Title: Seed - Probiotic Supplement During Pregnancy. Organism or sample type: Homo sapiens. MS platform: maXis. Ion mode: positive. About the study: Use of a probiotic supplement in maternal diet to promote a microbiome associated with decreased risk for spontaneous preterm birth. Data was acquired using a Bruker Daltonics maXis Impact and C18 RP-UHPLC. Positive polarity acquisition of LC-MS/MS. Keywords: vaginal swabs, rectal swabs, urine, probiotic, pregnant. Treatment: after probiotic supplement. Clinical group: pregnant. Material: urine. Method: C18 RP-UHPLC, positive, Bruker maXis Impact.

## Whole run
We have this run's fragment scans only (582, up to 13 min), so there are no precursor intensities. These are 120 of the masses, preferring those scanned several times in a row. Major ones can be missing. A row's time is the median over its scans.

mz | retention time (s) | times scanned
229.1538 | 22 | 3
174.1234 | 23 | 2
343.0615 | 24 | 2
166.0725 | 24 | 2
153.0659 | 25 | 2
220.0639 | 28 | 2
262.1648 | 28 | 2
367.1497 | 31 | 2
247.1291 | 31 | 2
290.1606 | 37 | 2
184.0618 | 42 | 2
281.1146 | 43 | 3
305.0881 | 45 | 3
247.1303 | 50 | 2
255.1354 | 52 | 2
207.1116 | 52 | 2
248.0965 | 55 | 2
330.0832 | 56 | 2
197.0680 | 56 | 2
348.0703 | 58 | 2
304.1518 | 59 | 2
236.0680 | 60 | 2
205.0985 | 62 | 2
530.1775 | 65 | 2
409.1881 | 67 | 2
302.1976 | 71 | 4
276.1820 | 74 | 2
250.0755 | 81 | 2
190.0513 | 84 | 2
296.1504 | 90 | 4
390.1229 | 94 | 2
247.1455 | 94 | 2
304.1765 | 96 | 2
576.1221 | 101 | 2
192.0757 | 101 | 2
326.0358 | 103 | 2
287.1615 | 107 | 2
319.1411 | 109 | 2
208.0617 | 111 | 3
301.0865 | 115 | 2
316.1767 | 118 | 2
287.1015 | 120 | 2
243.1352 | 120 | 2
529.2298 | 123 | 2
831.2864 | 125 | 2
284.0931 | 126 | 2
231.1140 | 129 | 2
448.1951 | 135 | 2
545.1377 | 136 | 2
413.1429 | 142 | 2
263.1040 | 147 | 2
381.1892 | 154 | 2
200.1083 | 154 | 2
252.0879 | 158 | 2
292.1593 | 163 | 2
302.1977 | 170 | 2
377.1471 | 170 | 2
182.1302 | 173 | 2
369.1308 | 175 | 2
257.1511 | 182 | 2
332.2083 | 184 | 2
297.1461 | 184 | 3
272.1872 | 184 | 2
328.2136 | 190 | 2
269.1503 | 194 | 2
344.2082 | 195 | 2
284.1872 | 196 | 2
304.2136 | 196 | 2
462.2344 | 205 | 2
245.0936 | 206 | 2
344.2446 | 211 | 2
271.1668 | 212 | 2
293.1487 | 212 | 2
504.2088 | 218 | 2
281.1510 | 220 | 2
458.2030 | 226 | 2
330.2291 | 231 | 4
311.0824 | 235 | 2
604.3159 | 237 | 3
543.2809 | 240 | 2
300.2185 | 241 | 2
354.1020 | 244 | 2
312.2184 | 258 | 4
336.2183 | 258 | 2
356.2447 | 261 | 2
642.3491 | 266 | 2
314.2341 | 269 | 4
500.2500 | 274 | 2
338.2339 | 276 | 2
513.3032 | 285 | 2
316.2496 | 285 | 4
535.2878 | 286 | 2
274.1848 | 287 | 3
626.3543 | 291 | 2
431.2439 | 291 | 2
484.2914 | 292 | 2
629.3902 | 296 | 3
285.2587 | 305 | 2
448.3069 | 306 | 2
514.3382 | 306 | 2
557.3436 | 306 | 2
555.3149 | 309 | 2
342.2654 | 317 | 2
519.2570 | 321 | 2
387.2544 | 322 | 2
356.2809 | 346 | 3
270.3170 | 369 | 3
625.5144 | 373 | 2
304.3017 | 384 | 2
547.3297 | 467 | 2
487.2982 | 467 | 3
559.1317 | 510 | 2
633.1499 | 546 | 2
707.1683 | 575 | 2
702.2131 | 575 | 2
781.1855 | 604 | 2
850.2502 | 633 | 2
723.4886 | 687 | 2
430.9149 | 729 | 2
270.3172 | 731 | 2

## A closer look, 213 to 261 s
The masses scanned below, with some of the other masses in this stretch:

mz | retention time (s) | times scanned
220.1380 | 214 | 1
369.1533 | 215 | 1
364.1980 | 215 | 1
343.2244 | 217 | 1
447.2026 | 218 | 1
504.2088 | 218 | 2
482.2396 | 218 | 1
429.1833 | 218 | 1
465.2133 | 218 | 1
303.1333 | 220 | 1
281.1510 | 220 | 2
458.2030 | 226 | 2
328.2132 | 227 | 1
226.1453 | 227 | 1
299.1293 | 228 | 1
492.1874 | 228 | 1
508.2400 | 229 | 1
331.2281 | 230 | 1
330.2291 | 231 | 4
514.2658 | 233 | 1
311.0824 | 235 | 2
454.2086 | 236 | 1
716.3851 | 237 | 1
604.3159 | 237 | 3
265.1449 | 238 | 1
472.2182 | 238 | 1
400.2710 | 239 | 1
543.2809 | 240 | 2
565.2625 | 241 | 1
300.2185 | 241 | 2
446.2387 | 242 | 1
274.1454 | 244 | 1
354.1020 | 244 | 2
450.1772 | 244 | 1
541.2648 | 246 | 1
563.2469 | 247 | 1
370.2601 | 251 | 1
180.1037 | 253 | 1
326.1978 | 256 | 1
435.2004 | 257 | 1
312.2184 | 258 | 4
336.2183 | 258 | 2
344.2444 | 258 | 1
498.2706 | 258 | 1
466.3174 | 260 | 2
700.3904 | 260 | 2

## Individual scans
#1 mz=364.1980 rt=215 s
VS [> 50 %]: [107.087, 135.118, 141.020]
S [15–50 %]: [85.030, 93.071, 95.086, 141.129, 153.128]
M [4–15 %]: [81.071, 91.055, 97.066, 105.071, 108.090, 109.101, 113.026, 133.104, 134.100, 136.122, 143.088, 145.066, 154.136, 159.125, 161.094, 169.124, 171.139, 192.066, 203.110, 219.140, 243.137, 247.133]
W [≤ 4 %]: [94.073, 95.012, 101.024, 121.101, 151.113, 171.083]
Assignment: Likely formula C16H26O8 ([M+NH4]+, ion C16H30NO8+).
Peak assignments:
- m/z 81.071 C6H9+
- m/z 85.030 C4H5O2+
- m/z 91.055 C7H7+
- m/z 93.071 C7H9+
- m/z 95.086 C7H11+
- m/z 97.066 C6H9O+
- m/z 105.071 C8H9+
- m/z 107.087 C8H11+
- m/z 109.101 C8H13+
- m/z 135.118 C10H15+
- m/z 141.020 C6H5O4+
- m/z 141.129 C9H17O+
- m/z 143.088 C11H11+
- m/z 145.066 C10H9O+
- m/z 153.128 C10H17O+
- m/z 169.124 C10H17O2+
- m/z 171.139 C10H19O2+
- m/z 192.066 C10H10NO3+
- m/z 219.140 C14H19O2+

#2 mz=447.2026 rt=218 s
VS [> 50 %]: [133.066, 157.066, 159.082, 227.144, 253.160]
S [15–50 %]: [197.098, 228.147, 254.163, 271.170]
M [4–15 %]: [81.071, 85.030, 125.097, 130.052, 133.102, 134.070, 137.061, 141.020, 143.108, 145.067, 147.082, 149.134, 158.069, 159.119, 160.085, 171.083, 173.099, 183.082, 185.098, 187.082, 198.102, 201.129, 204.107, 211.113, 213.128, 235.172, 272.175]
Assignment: Composition C24H31O8+; not identified further. Likely class: Steroids and steroid derivatives.
Peak assignments:
- m/z 81.071 C6H9+
- m/z 85.030 C4H5O2+
- m/z 125.097 C8H13O+
- m/z 133.066 C9H9O+
- m/z 133.102 C10H13+
- m/z 137.061 C8H9O2+
- m/z 141.020 C6H5O4+
- m/z 143.108 C8H15O2+
- m/z 145.067 C10H9O+
- m/z 147.082 C10H11O+
- m/z 149.134 C11H17+
- m/z 157.066 C11H9O+
- m/z 159.082 C11H11O+
- m/z 159.119 C12H15+
- m/z 171.083 C12H11O+
- m/z 183.082 C13H11O+
- m/z 185.098 C13H13O+
- m/z 197.098 C14H13O+
- m/z 201.129 C14H17O+
- m/z 211.113 C15H15O+
- m/z 213.128 C15H17O+
- m/z 227.144 C16H19O+
- m/z 235.172 C15H23O2+
- m/z 253.160 C18H21O+
- m/z 271.170 C18H23O2+

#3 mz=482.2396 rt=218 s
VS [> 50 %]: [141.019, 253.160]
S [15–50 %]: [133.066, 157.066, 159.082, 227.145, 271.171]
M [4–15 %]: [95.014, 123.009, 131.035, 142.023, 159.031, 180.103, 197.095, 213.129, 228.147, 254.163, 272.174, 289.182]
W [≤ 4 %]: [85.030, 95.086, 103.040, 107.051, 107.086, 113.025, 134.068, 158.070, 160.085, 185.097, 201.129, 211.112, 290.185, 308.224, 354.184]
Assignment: 16-Glucuronide-estriol, CC12CCC3c4ccc(O)cc4CCC3C1CC(OC1OC(C(=O)O)C(O)C(O)C1O)C2O or a close isomer (C24H32O9, [M+NH4]+). Likely class: Steroids and steroid derivatives.
Possible structures for C24H32O9 [M+NH4]+ (probability):
- 16-Glucuronide-estriol, CC12CCC3c4ccc(O)cc4CCC3C1CC(OC1OC(C(=O)O)C(O)C(O)C1O)C2O, p=0.25
- 16alpha,17alpha-estriol 17-O-(beta-glucuronate), CC12CCC3c4ccc(O)cc4CCC3C1CC(O)C2OC1OC(C(=O)O)C(O)C(O)C1O, p=0.22
- estriol 3-glucuronide, CC12CCC3c4ccc(OC5OC(C(=O)O)C(O)C(O)C5O)cc4CCC3C1CC(O)C2O, p=0.17
- CC12CCC3c4ccc(O)cc4CCC3C1CCC2(O)OC1OC(C(=O)O)C(O)C(O)C1O, p=0.05
- none of these, p=0.31
Peak assignments:
- m/z 95.014 C5H3O2+
- m/z 131.035 C5H7O4+
- m/z 133.066 C9H9O+
- m/z 141.019 C6H5O4+
- m/z 157.066 C11H9O+
- m/z 159.031 C6H7O5+
- m/z 159.082 C11H11O+
- m/z 180.103 C10H14NO2+
- m/z 213.129 C15H17O+
- m/z 227.145 C16H19O+
- m/z 253.160 C18H21O+
- m/z 271.171 C18H23O2+
- m/z 289.182 C18H25O3+

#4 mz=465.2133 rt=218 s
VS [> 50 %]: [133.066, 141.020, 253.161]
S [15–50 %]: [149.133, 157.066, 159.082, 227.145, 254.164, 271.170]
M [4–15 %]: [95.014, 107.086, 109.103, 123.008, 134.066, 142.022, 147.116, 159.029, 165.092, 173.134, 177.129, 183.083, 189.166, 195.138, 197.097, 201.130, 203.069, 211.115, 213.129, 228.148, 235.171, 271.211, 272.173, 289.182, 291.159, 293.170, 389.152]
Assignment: Elutes with scan 3, and together they fit one molecule, C24H32O9, as [M+NH4]+ there and [M+H]+ here. So this ion is probably C24H33O9+.
Peak assignments:
- m/z 95.014 C5H3O2+
- m/z 107.086 C8H11+
- m/z 109.103 C8H13+
- m/z 133.066 C9H9O+
- m/z 141.020 C6H5O4+
- m/z 149.133 C11H17+
- m/z 157.066 C11H9O+
- m/z 159.029 C6H7O5+
- m/z 159.082 C11H11O+
- m/z 165.092 C10H13O2+
- m/z 173.134 C13H17+
- m/z 177.129 C12H17O+
- m/z 183.083 C13H11O+
- m/z 189.166 C14H21+
- m/z 195.138 C12H19O2+
- m/z 197.097 C14H13O+
- m/z 201.130 C14H17O+
- m/z 211.115 C15H15O+
- m/z 213.129 C15H17O+
- m/z 227.145 C16H19O+
- m/z 235.171 C15H23O2+
- m/z 253.161 C18H21O+
- m/z 271.170 C18H23O2+
- m/z 289.182 C18H25O3+

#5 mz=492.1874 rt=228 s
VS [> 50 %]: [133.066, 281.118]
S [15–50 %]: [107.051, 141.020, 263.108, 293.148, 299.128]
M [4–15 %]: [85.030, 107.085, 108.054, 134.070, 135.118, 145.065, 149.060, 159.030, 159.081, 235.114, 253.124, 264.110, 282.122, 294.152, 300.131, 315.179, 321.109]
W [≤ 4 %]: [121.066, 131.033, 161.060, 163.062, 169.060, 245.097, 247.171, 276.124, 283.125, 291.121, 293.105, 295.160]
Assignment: Composition C24H30NO10+; not identified further. Likely class: Lignan glycosides.
Peak assignments:
- m/z 85.030 C4H5O2+
- m/z 107.051 C7H7O+
- m/z 107.085 C8H11+
- m/z 133.066 C9H9O+
- m/z 135.118 C10H15+
- m/z 141.020 C6H5O4+
- m/z 145.065 C10H9O+
- m/z 149.060 C9H9O2+
- m/z 159.030 C6H7O5+
- m/z 159.081 C11H11O+
- m/z 235.114 C17H15O+
- m/z 253.124 C17H17O2+
- m/z 263.108 C18H15O2+
- m/z 281.118 C18H17O3+
- m/z 299.128 C18H19O4+
- m/z 315.179 C23H23O+

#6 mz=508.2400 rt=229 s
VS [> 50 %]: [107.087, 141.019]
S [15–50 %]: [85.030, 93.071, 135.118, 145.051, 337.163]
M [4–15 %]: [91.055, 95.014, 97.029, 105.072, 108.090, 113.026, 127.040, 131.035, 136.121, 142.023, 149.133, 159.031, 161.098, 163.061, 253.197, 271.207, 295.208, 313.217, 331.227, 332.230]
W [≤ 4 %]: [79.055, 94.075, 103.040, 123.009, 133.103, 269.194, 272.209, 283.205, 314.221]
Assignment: Likely formula C22H34O12 ([M+NH4]+, ion C22H38NO12+).
Peak assignments:
- m/z 85.030 C4H5O2+
- m/z 91.055 C7H7+
- m/z 93.071 C7H9+
- m/z 95.014 C5H3O2+
- m/z 97.029 C5H5O2+
- m/z 105.072 C8H9+
- m/z 107.087 C8H11+
- m/z 113.026 C5H5O3+
- m/z 127.040 C6H7O3+
- m/z 131.035 C5H7O4+
- m/z 135.118 C10H15+
- m/z 141.019 C6H5O4+
- m/z 145.051 C6H9O4+
- m/z 149.133 C11H17+
- m/z 159.031 C6H7O5+
- m/z 161.098 C11H13O+
- m/z 163.061 C6H11O5+
- m/z 253.197 C19H25+
- m/z 271.207 C19H27O+
- m/z 295.208 C21H27O+
- m/z 313.217 C21H29O2+
- m/z 331.227 C21H31O3+

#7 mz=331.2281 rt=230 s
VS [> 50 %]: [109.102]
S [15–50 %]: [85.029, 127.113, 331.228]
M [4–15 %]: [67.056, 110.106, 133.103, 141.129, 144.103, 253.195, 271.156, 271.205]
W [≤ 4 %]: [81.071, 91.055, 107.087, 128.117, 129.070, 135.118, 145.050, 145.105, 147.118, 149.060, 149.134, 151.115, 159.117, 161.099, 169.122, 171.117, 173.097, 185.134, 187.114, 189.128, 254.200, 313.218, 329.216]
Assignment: Best ion formula, uncertain: C21H31O3+. This scan alone may not settle the call.
Peak assignments:
- m/z 67.056 C5H7+
- m/z 85.029 C4H5O2+
- m/z 109.102 C8H13+
- m/z 127.113 C8H15O+
- m/z 133.103 C10H13+
- m/z 141.129 C9H17O+
- m/z 253.195 C19H25+ (C2H6O3 lost)
- m/z 331.228 C21H31O3+ precursor

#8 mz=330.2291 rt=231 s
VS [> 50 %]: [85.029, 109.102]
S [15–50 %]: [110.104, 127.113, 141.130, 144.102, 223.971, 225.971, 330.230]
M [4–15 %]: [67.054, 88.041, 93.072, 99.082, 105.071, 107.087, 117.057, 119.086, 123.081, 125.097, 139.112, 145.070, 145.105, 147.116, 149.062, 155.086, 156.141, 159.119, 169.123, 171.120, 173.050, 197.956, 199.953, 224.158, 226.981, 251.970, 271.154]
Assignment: [M+H]+ of CAR 10:1;O, C17H31NO5 (rule-based lipid annotation). Only the carbons, unsaturation and extra oxygens of the chain are known.
Peak assignments:
- m/z 67.054 C5H7+
- m/z 85.029 C4H5O2+
- m/z 88.041 C3H6NO2+
- m/z 93.072 C7H9+
- m/z 99.082 C6H11O+
- m/z 105.071 C8H9+
- m/z 107.087 C8H11+
- m/z 109.102 C8H13+
- m/z 117.057 C5H9O3+
- m/z 119.086 C9H11+
- m/z 123.081 C8H11O+
- m/z 125.097 C8H13O+
- m/z 127.113 C8H15O+
- m/z 139.112 C9H15O+
- m/z 141.130 C9H17O+
- m/z 144.102 C7H14NO2+
- m/z 149.062 C9H9O2+
- m/z 155.086 C12H11+
- m/z 156.141 C9H18NO+
- m/z 159.119 C12H15+
- m/z 169.123 C10H17O2+
- m/z 171.120 C13H15+
- m/z 271.154 C14H23O5+ (C3H9N lost)
- m/z 330.230 C17H32NO5+ precursor

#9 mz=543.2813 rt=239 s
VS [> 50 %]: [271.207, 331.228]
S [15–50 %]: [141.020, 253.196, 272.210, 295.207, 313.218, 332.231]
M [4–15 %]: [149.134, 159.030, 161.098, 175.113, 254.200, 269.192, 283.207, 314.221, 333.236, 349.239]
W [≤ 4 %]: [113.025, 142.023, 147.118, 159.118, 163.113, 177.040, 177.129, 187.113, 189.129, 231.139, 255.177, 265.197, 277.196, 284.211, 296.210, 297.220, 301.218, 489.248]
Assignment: Likely formula C27H42O11 ([M+H]+, ion C27H43O11+). Likely class: Steroids and steroid derivatives.
Possible structures for C27H42O11 [M+H]+ (probability):
- CC12CCC(OC3OC(C(=O)O)C(O)C(O)C3O)CC1CCC1C2C(=O)CC2(C)C1CCC2(O)C(O)CO, p=0.16
- Cortolone-3-glucuronide, CC12CC(OC3OC(C(=O)O)C(O)C(O)C3O)CCC1CCC1C2C(=O)CC2(C)C1CCC2(O)C(O)CO, p=0.07
- CC12CCC(O)CC1CCC1C2C(O)CC2(C)C1CCC2(O)C(=O)COC1OC(C(=O)O)C(O)C(O)C1O, p=0.04
- none of these, p=0.73
Peak assignments:
- m/z 141.020 C6H5O4+
- m/z 149.134 C11H17+
- m/z 159.030 C6H7O5+
- m/z 161.098 C11H13O+
- m/z 175.113 C12H15O+
- m/z 253.196 C19H25+
- m/z 269.192 C19H25O+
- m/z 271.207 C19H27O+
- m/z 283.207 C20H27O+
- m/z 295.207 C21H27O+
- m/z 313.218 C21H29O2+
- m/z 331.228 C21H31O3+
- m/z 349.239 C21H33O4+

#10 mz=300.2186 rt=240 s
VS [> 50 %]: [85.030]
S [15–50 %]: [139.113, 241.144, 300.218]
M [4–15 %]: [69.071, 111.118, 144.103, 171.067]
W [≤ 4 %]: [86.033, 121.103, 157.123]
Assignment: CAR 9:1, C16H29NO4, [M+H]+; acylcarnitine by its class-specific fragments.
Peak assignments:
- m/z 69.071 C5H9+
- m/z 85.030 C4H5O2+
- m/z 111.118 C8H15+
- m/z 139.113 C9H15O+
- m/z 144.103 C7H14NO2+
- m/z 171.067 C8H11O4+
- m/z 241.144 C13H21O4+ (C3H9N lost)
- m/z 300.218 C16H30NO4+ precursor

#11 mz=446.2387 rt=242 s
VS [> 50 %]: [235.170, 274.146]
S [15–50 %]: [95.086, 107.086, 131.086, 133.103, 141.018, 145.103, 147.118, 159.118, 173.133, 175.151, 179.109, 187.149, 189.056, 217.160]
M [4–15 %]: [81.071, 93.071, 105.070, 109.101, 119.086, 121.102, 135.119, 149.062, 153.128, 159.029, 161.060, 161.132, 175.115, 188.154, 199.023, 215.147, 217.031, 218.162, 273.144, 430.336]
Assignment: Low-mass fragments fit 159.118 C12H15+, 147.118 C11H15+, 145.103 C11H13+, 135.119 C10H15+, 133.103 C10H13+, 121.102 C9H13+, 93.071 C7H9+, 81.071 C6H9+.

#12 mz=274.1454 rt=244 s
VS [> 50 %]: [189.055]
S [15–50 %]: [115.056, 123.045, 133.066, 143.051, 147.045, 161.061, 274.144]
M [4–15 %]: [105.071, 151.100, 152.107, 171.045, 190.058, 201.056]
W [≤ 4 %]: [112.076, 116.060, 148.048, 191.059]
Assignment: Composition C16H20NO3+; not identified further.
Peak assignments:
- m/z 105.071 C8H9+
- m/z 115.056 C9H7+
- m/z 123.045 C7H7O2+
- m/z 133.066 C9H9O+
- m/z 143.051 C10H7O+
- m/z 147.045 C9H7O2+
- m/z 152.107 C9H14NO+
- m/z 161.061 C10H9O2+
- m/z 171.045 C11H7O2+
- m/z 189.055 C11H9O3+ (C5H11N lost)
- m/z 201.056 C12H9O3+ (C4H11N lost)
- m/z 274.144 C16H20NO3+ precursor

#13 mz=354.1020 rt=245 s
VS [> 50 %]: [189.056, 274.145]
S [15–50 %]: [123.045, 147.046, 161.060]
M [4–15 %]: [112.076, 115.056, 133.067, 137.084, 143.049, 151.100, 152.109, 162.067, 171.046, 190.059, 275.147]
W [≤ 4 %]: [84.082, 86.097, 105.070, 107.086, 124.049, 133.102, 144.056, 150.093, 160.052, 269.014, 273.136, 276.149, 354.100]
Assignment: Likely formula C16H19NO6S ([M+H]+, ion C16H20NO6S+).
Possible structures for C16H19NO6S [M+H]+ (probability):
- O=C(C=CC=Cc1ccc(O)c(OS(=O)(=O)O)c1)N1CCCCC1 (in silico), p=0.08
- O=C(C=CC=Cc1ccc(OS(=O)(=O)O)c(O)c1)N1CCCCC1 (in silico), p=0.07
- none of these, p=0.85
Peak assignments:
- m/z 112.076 C6H10NO+
- m/z 115.056 C9H7+
- m/z 123.045 C7H7O2+
- m/z 133.067 C9H9O+
- m/z 147.046 C9H7O2+
- m/z 152.109 C9H14NO+
- m/z 161.060 C10H9O2+
- m/z 171.046 C11H7O2+
- m/z 189.056 C11H9O3+
- m/z 274.145 C16H20NO3+ (SO3 lost)
- m/z 354.100 C16H20NO6S+ precursor

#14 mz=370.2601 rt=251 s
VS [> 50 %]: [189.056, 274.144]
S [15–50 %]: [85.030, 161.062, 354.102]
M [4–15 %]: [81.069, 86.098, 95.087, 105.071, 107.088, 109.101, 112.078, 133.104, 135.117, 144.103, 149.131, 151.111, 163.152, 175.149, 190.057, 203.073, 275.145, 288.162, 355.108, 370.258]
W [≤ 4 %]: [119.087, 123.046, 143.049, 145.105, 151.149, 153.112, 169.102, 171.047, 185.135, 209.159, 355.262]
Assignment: Fragments are those of a acylcarnitine. Mass fits CAR 13:2;O, C20H35NO5, as [M+H]+.
Peak assignments:
- m/z 81.069 C6H9+
- m/z 85.030 C4H5O2+
- m/z 86.098 C5H12N+
- m/z 95.087 C7H11+
- m/z 105.071 C8H9+
- m/z 109.101 C8H13+
- m/z 135.117 C10H15+
- m/z 144.103 C7H14NO2+
- m/z 161.062 C10H9O2+
- m/z 175.149 C13H19+
- m/z 189.056 C11H9O3+
- m/z 203.073 C12H11O3+
- m/z 370.258 C20H36NO5+ precursor

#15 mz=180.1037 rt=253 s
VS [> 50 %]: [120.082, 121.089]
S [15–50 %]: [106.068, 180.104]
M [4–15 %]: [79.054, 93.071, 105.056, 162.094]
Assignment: Likely formula C10H13NO2 ([M+H]+, ion C10H14NO2+). Likely class: Pyridines and derivatives.
Peak assignments:
- m/z 79.054 C6H7+
- m/z 93.071 C7H9+ (C3H5NO2 lost)
- m/z 120.082 C8H10N+ (C2H4O2 lost)
- m/z 180.104 C10H14NO2+ precursor

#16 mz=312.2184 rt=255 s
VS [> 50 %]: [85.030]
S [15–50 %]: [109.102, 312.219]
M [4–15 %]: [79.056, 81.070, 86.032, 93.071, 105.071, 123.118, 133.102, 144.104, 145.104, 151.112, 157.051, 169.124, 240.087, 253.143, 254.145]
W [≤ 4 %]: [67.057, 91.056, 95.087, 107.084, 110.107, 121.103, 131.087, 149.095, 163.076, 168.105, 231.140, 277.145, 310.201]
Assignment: [M+H]+ of CAR 10:2, C17H29NO4 (rule-based lipid annotation).
Peak assignments:
- m/z 79.056 C6H7+
- m/z 81.070 C6H9+
- m/z 85.030 C4H5O2+
- m/z 93.071 C7H9+
- m/z 105.071 C8H9+
- m/z 109.102 C8H13+
- m/z 123.118 C9H15+
- m/z 133.102 C10H13+
- m/z 144.104 C7H14NO2+
- m/z 145.104 C11H13+
- m/z 151.112 C10H15O+
- m/z 157.051 C7H9O4+
- m/z 169.124 C10H17O2+
- m/z 312.219 C17H30NO4+ precursor

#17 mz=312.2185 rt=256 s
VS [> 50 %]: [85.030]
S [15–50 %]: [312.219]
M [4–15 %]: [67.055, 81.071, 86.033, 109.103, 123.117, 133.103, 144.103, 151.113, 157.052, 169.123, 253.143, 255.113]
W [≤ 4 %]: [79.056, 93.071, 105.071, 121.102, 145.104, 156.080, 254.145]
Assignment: CAR 10:2, C17H29NO4, [M+H]+; acylcarnitine by its class-specific fragments.
Peak assignments:
- m/z 67.055 C5H7+
- m/z 81.071 C6H9+
- m/z 85.030 C4H5O2+
- m/z 109.103 C8H13+
- m/z 123.117 C9H15+
- m/z 133.103 C10H13+
- m/z 144.103 C7H14NO2+
- m/z 151.113 C10H15O+
- m/z 157.052 C7H9O4+
- m/z 169.123 C10H17O2+
- m/z 312.219 C17H30NO4+ precursor

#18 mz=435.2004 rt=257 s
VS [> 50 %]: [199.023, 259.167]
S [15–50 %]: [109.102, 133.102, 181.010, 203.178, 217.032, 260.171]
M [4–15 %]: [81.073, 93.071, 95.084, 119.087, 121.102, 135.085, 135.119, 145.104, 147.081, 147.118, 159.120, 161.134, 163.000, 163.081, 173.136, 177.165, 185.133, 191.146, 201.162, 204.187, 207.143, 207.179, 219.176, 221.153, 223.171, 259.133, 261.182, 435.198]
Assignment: Likely formula C21H32O8 ([M+Na]+, ion C21H32NaO8+).
Peak assignments:
- m/z 93.071 C7H9+
- m/z 109.102 C8H13+
- m/z 119.087 C9H11+
- m/z 121.102 C9H13+
- m/z 133.102 C10H13+
- m/z 135.119 C10H15+
- m/z 147.081 C10H11O+
- m/z 147.118 C11H15+
- m/z 161.134 C12H17+
- m/z 177.165 C13H21+
- m/z 191.146 C13H19O+
- m/z 199.023 C6H8NaO6+
- m/z 219.176 C15H23O+
- m/z 221.153 C12H22NaO2+
- m/z 259.133 C14H20NaO3+
- m/z 435.198 C21H32NaO8+ precursor

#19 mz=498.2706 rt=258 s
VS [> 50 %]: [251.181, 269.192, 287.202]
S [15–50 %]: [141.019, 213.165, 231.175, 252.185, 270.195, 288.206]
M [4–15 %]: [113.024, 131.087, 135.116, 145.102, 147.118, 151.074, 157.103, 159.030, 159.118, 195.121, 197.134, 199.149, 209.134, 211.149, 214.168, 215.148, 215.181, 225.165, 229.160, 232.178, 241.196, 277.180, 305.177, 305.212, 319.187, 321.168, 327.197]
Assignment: Likely formula C25H36O9 ([M+NH4]+, ion C25H40NO9+). Likely class: Steroids and steroid derivatives.
Possible structures for C25H36O9 [M+NH4]+ (probability):
- 11-Oxo-androsterone glucuronide, CC12CC(=O)C3C(CCC4CC(OC5OC(C(=O)O)C(O)C(O)C5O)CCC43C)C1CCC2=O, p=0.10
- none of these, p=0.90
Peak assignments:
- m/z 113.024 C5H5O3+
- m/z 131.087 C10H11+
- m/z 141.019 C6H5O4+
- m/z 145.102 C11H13+
- m/z 147.118 C11H15+
- m/z 157.103 C12H13+
- m/z 159.030 C6H7O5+
- m/z 159.118 C12H15+
- m/z 197.134 C15H17+
- m/z 199.149 C15H19+
- m/z 209.134 C16H17+
- m/z 211.149 C16H19+
- m/z 213.165 C16H21+
- m/z 215.181 C16H23+
- m/z 225.165 C17H21+
- m/z 229.160 C16H21O+
- m/z 231.175 C16H23O+
- m/z 241.196 C18H25+
- m/z 251.181 C19H23+
- m/z 269.192 C19H25O+
- m/z 287.202 C19H27O2+
- m/z 305.177 C18H25O4+
- m/z 305.212 C19H29O3+

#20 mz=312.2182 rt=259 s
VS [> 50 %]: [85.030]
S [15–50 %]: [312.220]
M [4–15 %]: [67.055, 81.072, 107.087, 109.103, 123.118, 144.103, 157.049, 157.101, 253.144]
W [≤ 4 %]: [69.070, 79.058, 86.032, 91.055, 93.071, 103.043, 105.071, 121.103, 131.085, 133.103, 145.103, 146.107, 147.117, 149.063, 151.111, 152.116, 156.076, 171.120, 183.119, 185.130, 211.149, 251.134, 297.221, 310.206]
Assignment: Level 3: CAR 10:2 | C17H29NO4 | [M+H]+.
Peak assignments:
- m/z 67.055 C5H7+
- m/z 85.030 C4H5O2+
- m/z 107.087 C8H11+
- m/z 109.103 C8H13+
- m/z 123.118 C9H15+
- m/z 144.103 C7H14NO2+
- m/z 253.144 C14H21O4+ (C3H9N lost)
- m/z 312.220 C17H30NO4+ precursor

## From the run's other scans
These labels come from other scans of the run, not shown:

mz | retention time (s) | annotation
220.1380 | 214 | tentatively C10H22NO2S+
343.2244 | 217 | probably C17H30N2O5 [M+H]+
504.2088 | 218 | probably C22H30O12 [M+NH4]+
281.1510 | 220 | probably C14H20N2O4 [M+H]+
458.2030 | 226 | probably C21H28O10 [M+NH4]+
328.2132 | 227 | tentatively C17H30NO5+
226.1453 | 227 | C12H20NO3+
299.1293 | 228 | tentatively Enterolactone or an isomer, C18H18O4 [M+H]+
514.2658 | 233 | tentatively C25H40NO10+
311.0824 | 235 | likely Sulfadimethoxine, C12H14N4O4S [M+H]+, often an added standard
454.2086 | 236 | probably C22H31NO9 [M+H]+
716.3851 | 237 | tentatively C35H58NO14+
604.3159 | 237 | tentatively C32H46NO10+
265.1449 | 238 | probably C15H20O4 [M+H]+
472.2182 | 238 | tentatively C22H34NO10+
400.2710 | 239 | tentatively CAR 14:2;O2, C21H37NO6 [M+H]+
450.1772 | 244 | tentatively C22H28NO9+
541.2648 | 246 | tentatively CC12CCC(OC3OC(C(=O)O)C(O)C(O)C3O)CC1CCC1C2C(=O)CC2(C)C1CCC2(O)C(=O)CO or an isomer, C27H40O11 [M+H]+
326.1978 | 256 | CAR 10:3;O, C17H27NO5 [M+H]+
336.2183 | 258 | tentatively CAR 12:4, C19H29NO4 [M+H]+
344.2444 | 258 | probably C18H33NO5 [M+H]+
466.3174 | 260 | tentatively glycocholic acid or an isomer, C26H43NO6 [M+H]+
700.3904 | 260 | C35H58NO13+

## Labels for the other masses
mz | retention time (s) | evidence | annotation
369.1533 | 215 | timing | probably [M+Na]+ of the molecule that gives 364.1980 (C16H26O8)
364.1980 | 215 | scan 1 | probably C16H26O8 [M+NH4]+
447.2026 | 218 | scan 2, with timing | probably [M+H-H2O]+ of the molecule that gives 482.2396 (16-Glucuronide-estriol or an isomer)
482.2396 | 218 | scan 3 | 16-Glucuronide-estriol or an isomer, C24H32O9 [M+NH4]+
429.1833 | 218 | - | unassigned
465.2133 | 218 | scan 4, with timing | probably [M+H]+ of the molecule that gives 482.2396 (16-Glucuronide-estriol or an isomer)
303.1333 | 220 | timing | probably [M+Na]+ of the molecule that gives 281.1510 (C14H20N2O4)
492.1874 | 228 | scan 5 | C24H30NO10+
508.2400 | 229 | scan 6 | probably C22H34O12 [M+NH4]+
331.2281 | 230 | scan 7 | tentatively C21H31O3+
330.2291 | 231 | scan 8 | CAR 10:1;O, C17H31NO5 [M+H]+
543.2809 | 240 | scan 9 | probably C27H42O11 [M+H]+
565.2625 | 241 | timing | probably [M+Na]+ of the molecule that gives 543.2809 (C27H42O11)
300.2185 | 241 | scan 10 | CAR 9:1, C16H29NO4 [M+H]+
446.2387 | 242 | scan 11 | unassigned
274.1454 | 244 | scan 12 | C16H20NO3+
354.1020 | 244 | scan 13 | probably C16H19NO6S [M+H]+
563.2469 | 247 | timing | probably [M+Na]+ of the molecule that gives 541.2648 (C27H40O11)
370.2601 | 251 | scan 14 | CAR 13:2;O, C20H35NO5 [M+H]+
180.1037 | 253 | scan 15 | probably C10H13NO2 [M+H]+
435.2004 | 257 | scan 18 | probably C21H32O8 [M+Na]+
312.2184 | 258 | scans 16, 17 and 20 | CAR 10:2, C17H29NO4 [M+H]+
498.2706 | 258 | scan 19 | probably C25H36O9 [M+NH4]+

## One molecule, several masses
- At 215 s, 2 masses probably come from one molecule, C16H26O8: 364.1980 [M+NH4]+ and 369.1533 [M+Na]+.
- At 218 s, 3 masses probably come from one molecule, 16-Glucuronide-estriol or an isomer (C24H32O9): 482.2396 [M+NH4]+, 465.2133 [M+H]+ and 447.2026 [M+H-H2O]+.
- At 220 s, 2 masses probably come from one molecule, C14H20N2O4: 281.1510 [M+H]+ and 303.1333 [M+Na]+.
- At 240 s, 2 masses probably come from one molecule, C27H42O11: 543.2809 [M+H]+ and 565.2625 [M+Na]+.
- At 246 s, 2 masses probably come from one molecule, tentatively CC12CCC(OC3OC(C(=O)O)C(O)C(O)C3O)CC1CCC1C2C(=O)CC2(C)C1CCC2(O)C(=O)CO or an isomer (C27H40O11): 541.2648 [M+H]+ and 563.2469 [M+Na]+.